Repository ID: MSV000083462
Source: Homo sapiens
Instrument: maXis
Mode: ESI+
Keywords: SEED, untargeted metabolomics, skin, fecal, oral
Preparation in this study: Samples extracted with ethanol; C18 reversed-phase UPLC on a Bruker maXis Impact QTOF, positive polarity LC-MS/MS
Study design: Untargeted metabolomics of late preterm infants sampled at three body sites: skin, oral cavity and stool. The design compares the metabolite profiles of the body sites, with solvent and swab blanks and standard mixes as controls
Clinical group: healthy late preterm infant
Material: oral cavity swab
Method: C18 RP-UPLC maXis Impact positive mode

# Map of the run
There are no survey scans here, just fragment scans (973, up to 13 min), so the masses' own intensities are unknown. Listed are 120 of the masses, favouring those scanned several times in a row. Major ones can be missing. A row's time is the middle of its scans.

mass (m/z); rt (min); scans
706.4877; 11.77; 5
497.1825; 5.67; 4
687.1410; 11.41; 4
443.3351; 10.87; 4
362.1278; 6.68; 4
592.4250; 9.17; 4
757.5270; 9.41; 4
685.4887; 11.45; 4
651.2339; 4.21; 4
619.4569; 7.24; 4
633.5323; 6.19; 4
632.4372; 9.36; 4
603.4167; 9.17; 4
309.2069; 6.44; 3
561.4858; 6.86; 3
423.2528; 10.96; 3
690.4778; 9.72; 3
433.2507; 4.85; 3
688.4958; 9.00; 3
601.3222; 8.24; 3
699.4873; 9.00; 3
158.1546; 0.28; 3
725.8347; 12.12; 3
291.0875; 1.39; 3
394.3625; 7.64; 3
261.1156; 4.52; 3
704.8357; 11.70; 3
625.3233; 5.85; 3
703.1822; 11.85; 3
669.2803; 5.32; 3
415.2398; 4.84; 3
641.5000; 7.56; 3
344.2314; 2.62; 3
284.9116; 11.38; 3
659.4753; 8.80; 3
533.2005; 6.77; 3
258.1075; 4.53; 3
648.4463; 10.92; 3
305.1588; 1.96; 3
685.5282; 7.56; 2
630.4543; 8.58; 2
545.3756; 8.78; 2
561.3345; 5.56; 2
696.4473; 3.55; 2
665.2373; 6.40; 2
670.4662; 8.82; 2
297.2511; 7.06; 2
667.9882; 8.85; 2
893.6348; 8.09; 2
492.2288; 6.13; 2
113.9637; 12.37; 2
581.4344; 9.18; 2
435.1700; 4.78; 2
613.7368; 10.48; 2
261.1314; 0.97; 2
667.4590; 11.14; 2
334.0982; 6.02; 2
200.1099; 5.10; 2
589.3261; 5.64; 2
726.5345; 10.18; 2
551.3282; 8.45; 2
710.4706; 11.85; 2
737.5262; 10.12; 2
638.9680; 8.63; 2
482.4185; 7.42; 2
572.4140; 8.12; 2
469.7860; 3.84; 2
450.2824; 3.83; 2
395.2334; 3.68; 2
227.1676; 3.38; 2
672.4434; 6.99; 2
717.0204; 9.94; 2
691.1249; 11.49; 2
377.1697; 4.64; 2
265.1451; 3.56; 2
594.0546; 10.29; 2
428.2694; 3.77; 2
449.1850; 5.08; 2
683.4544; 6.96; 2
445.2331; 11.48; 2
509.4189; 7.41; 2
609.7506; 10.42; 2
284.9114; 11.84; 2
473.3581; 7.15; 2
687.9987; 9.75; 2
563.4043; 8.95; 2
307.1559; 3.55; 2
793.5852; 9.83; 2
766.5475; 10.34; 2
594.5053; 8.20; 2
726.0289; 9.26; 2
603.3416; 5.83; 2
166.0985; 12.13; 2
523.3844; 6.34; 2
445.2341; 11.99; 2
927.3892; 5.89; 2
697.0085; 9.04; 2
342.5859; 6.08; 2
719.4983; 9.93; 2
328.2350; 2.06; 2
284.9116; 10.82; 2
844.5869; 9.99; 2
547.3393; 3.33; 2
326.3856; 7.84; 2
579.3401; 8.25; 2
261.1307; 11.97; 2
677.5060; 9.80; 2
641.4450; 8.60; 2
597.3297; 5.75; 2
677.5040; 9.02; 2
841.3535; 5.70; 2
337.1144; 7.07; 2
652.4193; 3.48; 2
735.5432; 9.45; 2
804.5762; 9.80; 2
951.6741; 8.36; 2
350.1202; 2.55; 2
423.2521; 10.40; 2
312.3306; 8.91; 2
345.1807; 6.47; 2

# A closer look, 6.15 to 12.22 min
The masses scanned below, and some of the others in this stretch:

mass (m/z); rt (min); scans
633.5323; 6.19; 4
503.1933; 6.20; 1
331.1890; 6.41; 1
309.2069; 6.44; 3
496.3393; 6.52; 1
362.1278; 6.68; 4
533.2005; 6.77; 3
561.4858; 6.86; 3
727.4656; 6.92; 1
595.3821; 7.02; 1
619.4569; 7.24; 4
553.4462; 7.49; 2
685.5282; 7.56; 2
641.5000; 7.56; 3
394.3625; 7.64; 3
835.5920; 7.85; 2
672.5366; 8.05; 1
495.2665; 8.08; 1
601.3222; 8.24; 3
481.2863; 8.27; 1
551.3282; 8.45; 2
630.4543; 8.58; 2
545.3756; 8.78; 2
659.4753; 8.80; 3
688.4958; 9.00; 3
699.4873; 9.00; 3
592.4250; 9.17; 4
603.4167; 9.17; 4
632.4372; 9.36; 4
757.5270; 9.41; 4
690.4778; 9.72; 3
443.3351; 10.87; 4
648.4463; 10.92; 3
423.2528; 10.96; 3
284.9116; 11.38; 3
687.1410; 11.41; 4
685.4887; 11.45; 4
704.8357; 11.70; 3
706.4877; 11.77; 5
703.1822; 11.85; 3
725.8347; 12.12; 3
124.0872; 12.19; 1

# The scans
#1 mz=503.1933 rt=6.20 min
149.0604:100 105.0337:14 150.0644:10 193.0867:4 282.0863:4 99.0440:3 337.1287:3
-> Likely formula C26H30O10 ([M+H]+, ion C26H31O10+). Confidence 0.97. Likely class: Benzene and substituted derivatives.
Ranked candidates for C26H30O10 [M+H]+:
- O=C(CCC(=O)OCCOCCOC(=O)c1ccccc1)OCCOCCOC(=O)c1ccccc1 (in silico), p=0.22
- other, p=0.78
Assigned peaks:
- 105.0337 C7H5O+
- 149.0604 C9H9O2+
- 193.0867 C11H13O3+

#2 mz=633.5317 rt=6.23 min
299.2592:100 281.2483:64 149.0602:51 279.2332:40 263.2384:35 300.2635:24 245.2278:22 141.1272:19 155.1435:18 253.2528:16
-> Composition C36H73O8+; not identified further. Confidence 0.99. Likely class: Fatty Acyls.
Assigned peaks:
- 141.1272 C9H17O+
- 149.0602 C9H9O2+
- 155.1435 C10H19O+
- 245.2278 C18H29+
- 253.2528 C17H33O+
- 263.2384 C18H31O+
- 279.2332 C18H31O2+
- 281.2483 C18H33O2+
- 299.2592 C18H35O3+

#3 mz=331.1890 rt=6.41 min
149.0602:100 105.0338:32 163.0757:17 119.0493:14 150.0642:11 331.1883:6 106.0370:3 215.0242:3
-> [M+Na]+ of C18H28O4; best candidate, uncertain: 2-(2-heptoxyethoxy)ethyl benzoate, CCCCCCCOCCOCCOC(=O)c1ccccc1. Confidence 0.58.
Ranked candidates for C18H28O4 [M+Na]+:
- 2-(2-heptoxyethoxy)ethyl benzoate, CCCCCCCOCCOCCOC(=O)c1ccccc1, p=0.58
- other, p=0.42
Assigned peaks:
- 105.0338 C7H5O+
- 119.0493 C8H7O+
- 149.0602 C9H9O2+ (C9H19NaO2 lost)
- 163.0757 C10H11O2+ (C8H17NaO2 lost)
- 331.1883 C18H28NaO4+ (precursor)

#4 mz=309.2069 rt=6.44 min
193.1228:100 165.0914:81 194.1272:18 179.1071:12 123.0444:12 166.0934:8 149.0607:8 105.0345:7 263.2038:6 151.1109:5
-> Appears at about the same time as scan 3, and together they fit one molecule, C18H28O4, as [M+Na]+ there and [M+H]+ here. The ion is then C18H29O4+.
Assigned peaks:
- 105.0345 C7H5O+
- 123.0444 C7H7O2+ (C11H22O2 lost)
- 149.0607 C9H9O2+ (C9H20O2 lost)
- 151.1109 C10H15O+ (C8H14O3 lost)
- 165.0914 C10H13O2+ (C8H16O2 lost)
- 179.1071 C11H15O2+ (C7H14O2 lost)
- 193.1228 C12H17O2+ (C6H12O2 lost)
- 263.2038 C17H27O2+ (CH2O2 lost)

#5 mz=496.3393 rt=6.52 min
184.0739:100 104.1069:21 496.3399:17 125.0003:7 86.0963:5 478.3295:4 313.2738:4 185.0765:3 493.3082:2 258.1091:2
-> Composition C24H51NO7P+; not identified further. Confidence 0.99. Likely class: Glycerophospholipids.
Assigned peaks:
- 86.0963 C5H12N+
- 104.1069 C5H14NO+
- 125.0003 C2H6O4P+
- 184.0739 C5H15NO4P+
- 313.2738 C19H37O3+ (C5H14NO4P lost)
- 478.3295 C24H49NO6P+ (H2O lost)
- 496.3399 C24H51NO7P+ (precursor)

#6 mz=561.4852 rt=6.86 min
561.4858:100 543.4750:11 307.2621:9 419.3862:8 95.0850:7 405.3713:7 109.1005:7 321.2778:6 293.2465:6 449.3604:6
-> Composition C36H65O4+; not identified further. Confidence 0.97.
Assigned peaks:
- 95.0850 C7H11+
- 109.1005 C8H13+
- 293.2465 C19H33O2+
- 307.2621 C20H35O2+
- 321.2778 C21H37O2+
- 405.3713 C27H49O2+ (C9H16O2 lost)
- 419.3862 C28H51O2+ (C8H14O2 lost)
- 449.3604 C28H49O4+ (C8H16 lost)
- 543.4750 C36H63O3+ (H2O lost)
- 561.4858 C36H65O4+ (precursor)

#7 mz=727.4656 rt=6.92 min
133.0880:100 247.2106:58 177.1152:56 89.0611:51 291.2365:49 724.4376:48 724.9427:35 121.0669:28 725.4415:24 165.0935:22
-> Ion formula probably C37H68NaO12+. This ion alone may not settle the call.

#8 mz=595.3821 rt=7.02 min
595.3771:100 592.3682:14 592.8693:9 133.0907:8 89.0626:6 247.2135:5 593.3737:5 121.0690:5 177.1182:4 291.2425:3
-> Ion formula probably C31H56NaO9+. This scan alone may not settle the call.

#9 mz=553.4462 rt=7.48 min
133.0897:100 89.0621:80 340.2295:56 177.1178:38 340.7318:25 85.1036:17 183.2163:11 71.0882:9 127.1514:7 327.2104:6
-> Ion formula probably C28H61N2O8+. This ion alone may not settle the call. Some main peaks are unassigned, so the spectrum may be mixed.

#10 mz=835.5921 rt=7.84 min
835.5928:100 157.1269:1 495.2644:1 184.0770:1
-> Ion formula probably C47H84N2O8P+. Confidence 0.53.
Assigned peaks:
- 184.0770 C12H10NO+
- 495.2644 C25H40N2O6P+
- 835.5928 C47H84N2O8P+ (precursor)

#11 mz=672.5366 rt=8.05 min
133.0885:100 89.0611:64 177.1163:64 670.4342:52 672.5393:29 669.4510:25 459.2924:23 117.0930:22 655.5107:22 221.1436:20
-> Ion formula probably C38H74NO8+. This scan alone may not settle the call. Confidence 0.71.
Assigned peaks:
- 117.0930 C6H13O2+
- 459.2924 C24H43O8+
- 655.5107 C38H71O8+ (NH3 lost)
- 672.5393 C38H74NO8+ (precursor)

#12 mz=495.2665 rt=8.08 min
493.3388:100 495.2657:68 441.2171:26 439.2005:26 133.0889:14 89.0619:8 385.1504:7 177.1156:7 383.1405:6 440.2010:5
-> Ion formula probably C30H40O4P+. This scan alone may not settle the call.

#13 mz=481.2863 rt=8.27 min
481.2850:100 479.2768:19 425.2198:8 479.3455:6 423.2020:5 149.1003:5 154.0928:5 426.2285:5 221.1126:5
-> Ion formula probably C32H37N2O2+. This scan alone may not settle the call.

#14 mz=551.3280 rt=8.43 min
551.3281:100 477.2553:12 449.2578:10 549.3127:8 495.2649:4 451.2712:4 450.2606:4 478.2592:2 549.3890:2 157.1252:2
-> Ion formula probably C33H44FN2O4+. This scan alone may not settle the call. Confidence 0.73.
Ranked candidates for C33H43FN2O4 [M+H]+:
- Cc1nc2c(cc(C3CCC(C)(C)CC3)n2C)c(-c2cc(F)c3c(c2C)CCCO3)c1C(OC(C)(C)C)C(=O)O, p=0.27
- other, p=0.73
Assigned peaks:
- 451.2712 C31H35N2O+
- 477.2553 C29H34FN2O3+ (C4H10O lost)
- 495.2649 C29H36FN2O4+ (C4H8 lost)
- 551.3281 C33H44FN2O4+ (precursor)

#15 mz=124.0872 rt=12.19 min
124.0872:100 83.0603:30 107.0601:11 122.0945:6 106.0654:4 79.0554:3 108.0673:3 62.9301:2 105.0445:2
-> Composition C6H10N3+; not identified further. Confidence 1.00. Likely class: Diazines.
Assigned peaks:
- 83.0603 C4H7N2+ (C2H3N lost)
- 107.0601 C6H7N2+ (NH3 lost)
- 124.0872 C6H10N3+ (precursor)

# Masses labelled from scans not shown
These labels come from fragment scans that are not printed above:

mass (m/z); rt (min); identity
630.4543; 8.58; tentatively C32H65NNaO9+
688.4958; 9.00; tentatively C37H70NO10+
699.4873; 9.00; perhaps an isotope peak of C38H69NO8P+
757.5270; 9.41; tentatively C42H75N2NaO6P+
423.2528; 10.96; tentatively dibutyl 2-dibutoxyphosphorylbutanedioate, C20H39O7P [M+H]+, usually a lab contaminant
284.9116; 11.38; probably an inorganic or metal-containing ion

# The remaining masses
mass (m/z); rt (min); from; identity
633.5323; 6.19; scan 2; C36H73O8+
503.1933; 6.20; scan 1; probably C26H30O10 [M+H]+
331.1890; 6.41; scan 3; tentatively 2-(2-heptoxyethoxy)ethyl benzoate, C18H28O4 [M+Na]+, usually a lab contaminant
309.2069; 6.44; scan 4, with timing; probably [M+H]+ of the molecule that gives 331.1890 (tentatively 2-(2-heptoxyethoxy)ethyl benzoate), usually a lab contaminant
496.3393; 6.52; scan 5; C24H51NO7P+
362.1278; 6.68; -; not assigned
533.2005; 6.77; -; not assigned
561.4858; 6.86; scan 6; C36H65O4+
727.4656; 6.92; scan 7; tentatively C37H68NaO12+
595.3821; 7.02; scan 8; tentatively C31H56NaO9+
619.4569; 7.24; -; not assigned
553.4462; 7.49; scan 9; tentatively C28H61N2O8+ (the spectrum may be mixed)
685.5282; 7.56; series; probably an ethoxylated polymer, one of a series 44.026 Da apart in neutral mass
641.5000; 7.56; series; probably an ethoxylated polymer, one of a series 44.026 Da apart in neutral mass
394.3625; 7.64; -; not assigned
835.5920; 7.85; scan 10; tentatively C47H84N2O8P+
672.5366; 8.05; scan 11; tentatively C38H74NO8+
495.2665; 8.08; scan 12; tentatively C30H40O4P+
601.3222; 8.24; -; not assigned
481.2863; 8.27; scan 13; tentatively C32H37N2O2+
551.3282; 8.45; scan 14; tentatively C33H44FN2O4+
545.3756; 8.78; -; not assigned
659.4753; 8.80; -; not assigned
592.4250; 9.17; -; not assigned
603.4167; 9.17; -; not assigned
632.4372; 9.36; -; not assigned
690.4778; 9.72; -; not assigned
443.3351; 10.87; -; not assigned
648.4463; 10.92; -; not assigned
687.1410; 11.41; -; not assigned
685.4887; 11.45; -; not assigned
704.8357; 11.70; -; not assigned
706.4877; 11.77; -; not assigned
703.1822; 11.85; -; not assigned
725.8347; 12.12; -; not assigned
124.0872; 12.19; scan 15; C6H10N3+

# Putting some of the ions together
- At 6.41 min, 2 masses probably come from one molecule, tentatively 2-(2-heptoxyethoxy)ethyl benzoate (C18H28O4), usually a lab contaminant: 331.1890 [M+Na]+ and 309.2069 [M+H]+.